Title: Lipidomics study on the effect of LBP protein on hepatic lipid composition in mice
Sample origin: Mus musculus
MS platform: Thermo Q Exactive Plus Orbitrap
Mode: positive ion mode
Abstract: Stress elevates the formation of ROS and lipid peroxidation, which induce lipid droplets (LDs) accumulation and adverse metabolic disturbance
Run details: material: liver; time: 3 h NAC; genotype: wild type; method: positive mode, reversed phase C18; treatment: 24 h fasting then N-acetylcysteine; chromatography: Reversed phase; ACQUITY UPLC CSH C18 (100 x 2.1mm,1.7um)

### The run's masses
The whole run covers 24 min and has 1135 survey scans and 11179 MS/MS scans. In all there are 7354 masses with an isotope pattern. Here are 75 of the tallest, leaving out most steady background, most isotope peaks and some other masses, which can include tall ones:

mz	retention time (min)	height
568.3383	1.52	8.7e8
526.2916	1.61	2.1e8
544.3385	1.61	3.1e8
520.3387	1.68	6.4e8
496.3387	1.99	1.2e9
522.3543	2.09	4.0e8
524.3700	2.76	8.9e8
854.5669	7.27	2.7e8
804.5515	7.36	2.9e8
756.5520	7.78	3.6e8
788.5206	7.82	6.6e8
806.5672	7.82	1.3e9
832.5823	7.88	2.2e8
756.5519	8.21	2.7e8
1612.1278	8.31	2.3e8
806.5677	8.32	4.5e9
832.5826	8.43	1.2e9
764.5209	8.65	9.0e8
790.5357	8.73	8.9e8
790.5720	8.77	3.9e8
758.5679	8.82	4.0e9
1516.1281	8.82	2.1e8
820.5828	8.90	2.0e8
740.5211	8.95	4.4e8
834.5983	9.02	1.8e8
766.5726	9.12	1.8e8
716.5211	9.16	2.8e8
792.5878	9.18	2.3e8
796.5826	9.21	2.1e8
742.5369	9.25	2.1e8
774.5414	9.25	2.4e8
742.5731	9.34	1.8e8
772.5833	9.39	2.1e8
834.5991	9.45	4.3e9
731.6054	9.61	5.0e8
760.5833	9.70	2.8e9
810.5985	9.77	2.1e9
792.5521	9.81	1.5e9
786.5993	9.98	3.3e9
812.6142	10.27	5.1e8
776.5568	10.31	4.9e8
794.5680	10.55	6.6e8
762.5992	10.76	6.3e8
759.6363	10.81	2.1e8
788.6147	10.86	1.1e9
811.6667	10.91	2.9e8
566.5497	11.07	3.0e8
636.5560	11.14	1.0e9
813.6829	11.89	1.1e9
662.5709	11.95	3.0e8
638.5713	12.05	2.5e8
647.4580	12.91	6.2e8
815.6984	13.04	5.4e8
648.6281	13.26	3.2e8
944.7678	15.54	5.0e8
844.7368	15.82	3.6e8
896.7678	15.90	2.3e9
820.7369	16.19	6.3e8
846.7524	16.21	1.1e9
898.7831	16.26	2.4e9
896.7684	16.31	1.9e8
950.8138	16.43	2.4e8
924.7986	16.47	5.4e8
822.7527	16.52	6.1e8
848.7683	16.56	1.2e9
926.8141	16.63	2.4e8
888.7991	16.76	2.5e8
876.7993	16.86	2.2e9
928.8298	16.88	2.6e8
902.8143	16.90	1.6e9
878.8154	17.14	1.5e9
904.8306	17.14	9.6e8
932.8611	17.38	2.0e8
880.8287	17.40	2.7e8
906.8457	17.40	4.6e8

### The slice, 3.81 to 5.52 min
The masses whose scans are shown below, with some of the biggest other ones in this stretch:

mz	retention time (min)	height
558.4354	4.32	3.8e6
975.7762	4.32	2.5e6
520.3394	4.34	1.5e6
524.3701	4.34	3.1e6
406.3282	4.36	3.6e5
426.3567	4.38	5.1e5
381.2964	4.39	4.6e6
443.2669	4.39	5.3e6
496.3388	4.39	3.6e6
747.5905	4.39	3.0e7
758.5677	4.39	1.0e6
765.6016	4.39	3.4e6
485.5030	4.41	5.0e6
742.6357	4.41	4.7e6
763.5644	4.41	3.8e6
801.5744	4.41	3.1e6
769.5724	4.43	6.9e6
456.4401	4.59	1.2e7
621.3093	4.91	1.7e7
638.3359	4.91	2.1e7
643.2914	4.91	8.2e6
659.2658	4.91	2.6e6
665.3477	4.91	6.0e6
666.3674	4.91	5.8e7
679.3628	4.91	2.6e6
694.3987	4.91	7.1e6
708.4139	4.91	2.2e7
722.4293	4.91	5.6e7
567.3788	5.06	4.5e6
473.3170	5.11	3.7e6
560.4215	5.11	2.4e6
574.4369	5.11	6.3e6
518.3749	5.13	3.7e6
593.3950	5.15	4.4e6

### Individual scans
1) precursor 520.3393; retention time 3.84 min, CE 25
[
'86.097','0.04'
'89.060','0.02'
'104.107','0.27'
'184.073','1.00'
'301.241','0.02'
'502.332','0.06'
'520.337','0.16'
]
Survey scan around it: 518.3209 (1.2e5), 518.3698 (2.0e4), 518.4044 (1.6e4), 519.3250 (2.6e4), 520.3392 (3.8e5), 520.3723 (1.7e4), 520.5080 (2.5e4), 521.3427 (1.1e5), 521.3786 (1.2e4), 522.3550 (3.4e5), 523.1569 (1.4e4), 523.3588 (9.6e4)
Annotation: Fragments are those of a lysophosphatidylcholine. Mass fits LPC 18:2, C26H50NO7P, as [M+H]+. Double-bond position and branching are not determined.
Fragment ions: m/z 520.337 C26H51NO7P+ (precursor); m/z 502.332 C26H49NO6P+ (H2O lost); m/z 184.073 C5H15NO4P+; m/z 104.107 C5H14NO+

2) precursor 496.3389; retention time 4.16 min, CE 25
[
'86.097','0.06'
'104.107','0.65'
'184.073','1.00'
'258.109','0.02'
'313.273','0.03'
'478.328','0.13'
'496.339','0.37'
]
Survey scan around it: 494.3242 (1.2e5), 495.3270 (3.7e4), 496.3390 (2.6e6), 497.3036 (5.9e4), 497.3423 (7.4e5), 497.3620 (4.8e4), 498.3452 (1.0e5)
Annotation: Fragments are those of a lysophosphatidylcholine. Mass fits LPC 16:0, C24H50NO7P, as [M+H]+. The spectrum gives chain length, not branching or attachment site.
Fragment ions: m/z 496.339 C24H51NO7P+ (precursor); m/z 478.328 C24H49NO6P+ (H2O lost); m/z 184.073 C5H15NO4P+; m/z 104.107 C5H14NO+; m/z 86.097 C5H12N+

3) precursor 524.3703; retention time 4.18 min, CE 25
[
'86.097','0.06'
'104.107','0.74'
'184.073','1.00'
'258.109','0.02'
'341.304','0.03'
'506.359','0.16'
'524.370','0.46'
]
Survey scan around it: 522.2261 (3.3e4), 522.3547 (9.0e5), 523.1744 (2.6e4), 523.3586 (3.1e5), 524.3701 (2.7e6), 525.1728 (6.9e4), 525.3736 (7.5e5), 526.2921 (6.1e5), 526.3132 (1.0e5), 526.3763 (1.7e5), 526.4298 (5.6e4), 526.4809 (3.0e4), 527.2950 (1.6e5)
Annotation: Fragments are those of a lysophosphatidylcholine. Mass fits LPC 18:0, C26H54NO7P, as [M+H]+.
Fragment ions: m/z 524.370 C26H55NO7P+ (precursor); m/z 506.359 C26H53NO6P+ (H2O lost); m/z 184.073 C5H15NO4P+; m/z 104.107 C5H14NO+; m/z 86.097 C5H12N+

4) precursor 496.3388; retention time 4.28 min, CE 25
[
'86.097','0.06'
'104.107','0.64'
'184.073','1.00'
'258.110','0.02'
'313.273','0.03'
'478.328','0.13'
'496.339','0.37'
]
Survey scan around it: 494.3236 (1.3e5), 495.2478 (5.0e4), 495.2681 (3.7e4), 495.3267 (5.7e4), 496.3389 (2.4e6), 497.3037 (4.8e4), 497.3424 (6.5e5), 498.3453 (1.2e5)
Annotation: LPC 16:0, C24H50NO7P, [M+H]+; lysophosphatidylcholine by its class-specific fragments.
Fragment ions: m/z 496.339 C24H51NO7P+ (precursor); m/z 184.073 C5H15NO4P+; m/z 104.107 C5H14NO+; m/z 86.097 C5H12N+

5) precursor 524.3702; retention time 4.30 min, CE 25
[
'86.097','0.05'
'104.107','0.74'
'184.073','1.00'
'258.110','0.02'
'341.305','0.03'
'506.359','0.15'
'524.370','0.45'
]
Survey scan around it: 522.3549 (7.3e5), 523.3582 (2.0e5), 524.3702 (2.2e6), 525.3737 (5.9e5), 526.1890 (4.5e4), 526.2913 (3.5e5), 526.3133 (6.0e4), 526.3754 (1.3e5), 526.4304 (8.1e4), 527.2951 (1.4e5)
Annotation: [M+H]+ of LPC 18:0, C26H54NO7P (rule-based lipid annotation).
Fragment ions: m/z 524.370 C26H55NO7P+ (precursor); m/z 506.359 C26H53NO6P+ (H2O lost); m/z 184.073 C5H15NO4P+; m/z 104.107 C5H14NO+; m/z 86.097 C5H12N+

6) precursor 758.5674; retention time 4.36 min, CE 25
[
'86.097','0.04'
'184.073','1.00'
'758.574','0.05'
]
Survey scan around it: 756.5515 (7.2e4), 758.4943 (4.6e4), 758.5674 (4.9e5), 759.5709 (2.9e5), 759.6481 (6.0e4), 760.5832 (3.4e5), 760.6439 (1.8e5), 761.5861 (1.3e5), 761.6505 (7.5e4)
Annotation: Lipid PC 34:2 (C42H80NO8P, [M+H]+); chains and positions are not fixed.
Fragment ions: m/z 758.574 C42H81NO8P+ (precursor); m/z 184.073 C5H15NO4P+

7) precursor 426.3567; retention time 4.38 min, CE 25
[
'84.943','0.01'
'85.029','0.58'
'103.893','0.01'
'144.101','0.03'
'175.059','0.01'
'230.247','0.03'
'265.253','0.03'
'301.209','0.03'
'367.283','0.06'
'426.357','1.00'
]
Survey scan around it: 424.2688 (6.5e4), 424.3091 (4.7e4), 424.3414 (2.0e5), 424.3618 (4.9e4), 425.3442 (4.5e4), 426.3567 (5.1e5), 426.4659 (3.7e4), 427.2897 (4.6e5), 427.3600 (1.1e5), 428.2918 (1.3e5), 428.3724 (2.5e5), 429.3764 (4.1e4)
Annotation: Level 3: CAR 18:1 | C25H47NO4 | [M+H]+.
Fragment ions: m/z 426.357 C25H48NO4+ (precursor); m/z 265.253 C18H33O+; m/z 144.101 C7H14NO2+; m/z 85.029 C4H5O2+

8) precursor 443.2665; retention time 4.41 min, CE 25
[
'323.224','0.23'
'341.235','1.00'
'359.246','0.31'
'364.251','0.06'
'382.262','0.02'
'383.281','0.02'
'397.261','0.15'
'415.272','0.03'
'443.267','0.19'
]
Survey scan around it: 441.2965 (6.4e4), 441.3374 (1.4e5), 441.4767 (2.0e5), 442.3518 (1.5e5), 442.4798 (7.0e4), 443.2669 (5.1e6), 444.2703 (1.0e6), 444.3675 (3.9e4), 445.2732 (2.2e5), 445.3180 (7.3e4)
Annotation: Ranked ion formulas (unconfirmed): C23H40ClN2O4+ 0.14. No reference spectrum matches.

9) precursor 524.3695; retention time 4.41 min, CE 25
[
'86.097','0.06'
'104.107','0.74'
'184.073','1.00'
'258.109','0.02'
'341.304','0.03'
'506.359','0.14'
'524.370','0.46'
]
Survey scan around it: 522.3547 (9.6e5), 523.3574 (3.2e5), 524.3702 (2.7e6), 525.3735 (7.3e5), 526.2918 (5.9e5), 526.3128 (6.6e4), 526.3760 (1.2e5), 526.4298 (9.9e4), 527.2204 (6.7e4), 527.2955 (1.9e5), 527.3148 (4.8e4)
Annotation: lysophosphatidylcholine; LPC 18:0; C26H54NO7P; [M+H]+.
Fragment ions: m/z 524.370 C26H55NO7P+ (precursor); m/z 184.073 C5H15NO4P+; m/z 104.107 C5H14NO+; m/z 86.097 C5H12N+

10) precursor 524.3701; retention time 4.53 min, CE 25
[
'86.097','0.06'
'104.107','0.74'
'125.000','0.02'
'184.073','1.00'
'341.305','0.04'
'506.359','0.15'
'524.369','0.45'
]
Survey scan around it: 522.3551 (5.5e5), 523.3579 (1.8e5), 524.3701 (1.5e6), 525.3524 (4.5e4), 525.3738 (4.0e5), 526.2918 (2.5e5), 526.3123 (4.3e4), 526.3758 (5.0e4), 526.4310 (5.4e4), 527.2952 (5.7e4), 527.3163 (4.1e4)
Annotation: Level 3: LPC 18:0 | C26H54NO7P | [M+H]+.
Fragment ions: m/z 524.369 C26H55NO7P+ (precursor); m/z 184.073 C5H15NO4P+; m/z 104.107 C5H14NO+; m/z 86.097 C5H12N+

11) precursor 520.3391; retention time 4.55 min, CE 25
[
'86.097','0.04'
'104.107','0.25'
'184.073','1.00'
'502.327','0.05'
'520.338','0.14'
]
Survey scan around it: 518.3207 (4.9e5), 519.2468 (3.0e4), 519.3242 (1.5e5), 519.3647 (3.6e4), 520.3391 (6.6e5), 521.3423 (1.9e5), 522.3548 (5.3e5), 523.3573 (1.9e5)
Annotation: LPC 18:2, C26H50NO7P, [M+H]+; lysophosphatidylcholine by its class-specific fragments.
Fragment ions: m/z 520.338 C26H51NO7P+ (precursor); m/z 184.073 C5H15NO4P+; m/z 104.107 C5H14NO+

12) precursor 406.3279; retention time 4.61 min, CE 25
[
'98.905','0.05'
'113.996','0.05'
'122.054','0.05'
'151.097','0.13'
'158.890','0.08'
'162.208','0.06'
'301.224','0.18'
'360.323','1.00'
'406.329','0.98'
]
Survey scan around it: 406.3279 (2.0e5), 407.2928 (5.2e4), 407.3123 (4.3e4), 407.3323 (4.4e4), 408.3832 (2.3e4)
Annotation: No confident formula. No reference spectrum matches.

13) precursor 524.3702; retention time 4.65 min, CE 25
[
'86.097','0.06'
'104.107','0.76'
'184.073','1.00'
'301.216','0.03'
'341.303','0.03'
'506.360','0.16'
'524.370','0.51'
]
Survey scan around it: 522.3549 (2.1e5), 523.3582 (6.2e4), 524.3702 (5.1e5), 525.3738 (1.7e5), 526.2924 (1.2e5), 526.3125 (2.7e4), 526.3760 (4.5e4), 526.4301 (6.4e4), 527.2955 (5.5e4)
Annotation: [M+H]+ of LPC 18:0, C26H54NO7P (rule-based lipid annotation).
Fragment ions: m/z 524.370 C26H55NO7P+ (precursor); m/z 506.360 C26H53NO6P+ (H2O lost); m/z 184.073 C5H15NO4P+; m/z 104.107 C5H14NO+; m/z 86.097 C5H12N+

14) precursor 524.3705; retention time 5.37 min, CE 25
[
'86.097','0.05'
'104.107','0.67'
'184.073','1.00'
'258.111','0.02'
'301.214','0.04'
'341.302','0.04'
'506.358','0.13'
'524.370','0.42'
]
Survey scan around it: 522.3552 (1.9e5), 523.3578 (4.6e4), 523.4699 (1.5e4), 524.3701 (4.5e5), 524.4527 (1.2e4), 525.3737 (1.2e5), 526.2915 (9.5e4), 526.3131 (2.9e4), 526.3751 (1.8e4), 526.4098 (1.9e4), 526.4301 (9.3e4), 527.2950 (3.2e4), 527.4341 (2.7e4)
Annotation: Level 3: LPC 18:0 | C26H54NO7P | [M+H]+.
Fragment ions: m/z 524.370 C26H55NO7P+ (precursor); m/z 184.073 C5H15NO4P+; m/z 104.107 C5H14NO+; m/z 86.097 C5H12N+

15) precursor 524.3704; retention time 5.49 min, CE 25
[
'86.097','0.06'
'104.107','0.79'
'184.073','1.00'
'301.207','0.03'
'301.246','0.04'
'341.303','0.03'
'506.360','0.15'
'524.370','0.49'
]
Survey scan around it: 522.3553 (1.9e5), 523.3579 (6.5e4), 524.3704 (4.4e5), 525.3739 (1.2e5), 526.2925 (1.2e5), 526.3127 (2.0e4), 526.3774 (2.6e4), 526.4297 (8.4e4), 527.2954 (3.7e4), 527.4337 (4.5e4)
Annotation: Level 3: LPC 18:0 | C26H54NO7P | [M+H]+. Branching and the place of the chain on the backbone are not determined.
Fragment ions: m/z 524.370 C26H55NO7P+ (precursor); m/z 506.360 C26H53NO6P+ (H2O lost); m/z 184.073 C5H15NO4P+; m/z 104.107 C5H14NO+; m/z 86.097 C5H12N+

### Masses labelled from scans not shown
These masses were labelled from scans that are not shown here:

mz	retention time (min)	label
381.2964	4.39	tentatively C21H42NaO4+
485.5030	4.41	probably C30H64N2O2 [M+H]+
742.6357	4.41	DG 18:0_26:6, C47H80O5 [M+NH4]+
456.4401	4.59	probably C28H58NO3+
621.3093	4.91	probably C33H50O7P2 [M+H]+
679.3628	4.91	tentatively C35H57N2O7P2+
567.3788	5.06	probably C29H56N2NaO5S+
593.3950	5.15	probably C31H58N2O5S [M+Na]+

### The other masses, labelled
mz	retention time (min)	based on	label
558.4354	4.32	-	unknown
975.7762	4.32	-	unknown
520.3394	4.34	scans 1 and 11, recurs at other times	LPC 18:2, C26H50NO7P [M+H]+ (perhaps background, or a peak's tail)
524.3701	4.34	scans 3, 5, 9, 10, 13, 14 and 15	LPC 18:0, C26H54NO7P [M+H]+
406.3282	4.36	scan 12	unknown
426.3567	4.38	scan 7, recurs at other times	CAR 18:1, C25H47NO4 [M+H]+ (perhaps background, or a peak's tail)
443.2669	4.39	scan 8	unknown
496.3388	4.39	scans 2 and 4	LPC 16:0, C24H50NO7P [M+H]+
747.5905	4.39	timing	probably [M+Na]+ of the molecule that gives 742.6357 (DG 18:0_26:6)
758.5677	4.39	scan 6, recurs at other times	PC 34:2, C42H80NO8P [M+H]+ (perhaps background, or a peak's tail)
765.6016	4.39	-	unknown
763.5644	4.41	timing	probably [M+K]+ of the molecule that gives 742.6357 (DG 18:0_26:6)
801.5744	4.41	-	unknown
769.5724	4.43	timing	probably [M+2Na-H]+ of the molecule that gives 742.6357 (DG 18:0_26:6)
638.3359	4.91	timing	probably [M+NH4]+ of the molecule that gives 621.3093 (C33H50O7P2)
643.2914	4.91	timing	probably [M+Na]+ of the molecule that gives 621.3093 (C33H50O7P2)
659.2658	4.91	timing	probably [M+K]+ of the molecule that gives 621.3093 (C33H50O7P2)
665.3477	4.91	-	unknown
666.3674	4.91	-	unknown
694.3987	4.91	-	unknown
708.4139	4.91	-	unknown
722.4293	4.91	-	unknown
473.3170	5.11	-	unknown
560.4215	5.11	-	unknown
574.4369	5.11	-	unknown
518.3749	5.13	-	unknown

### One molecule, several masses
- At 4.41 min, 4 masses probably come from one molecule, DG 18:0_26:6 (C47H80O5): 742.6357 [M+NH4]+, 747.5905 [M+Na]+, 763.5644 [M+K]+ and 769.5724 [M+2Na-H]+.
- At 4.91 min, 4 masses probably come from one molecule, C33H50O7P2: 621.3093 [M+H]+, 643.2914 [M+Na]+, 638.3359 [M+NH4]+ and 659.2658 [M+K]+.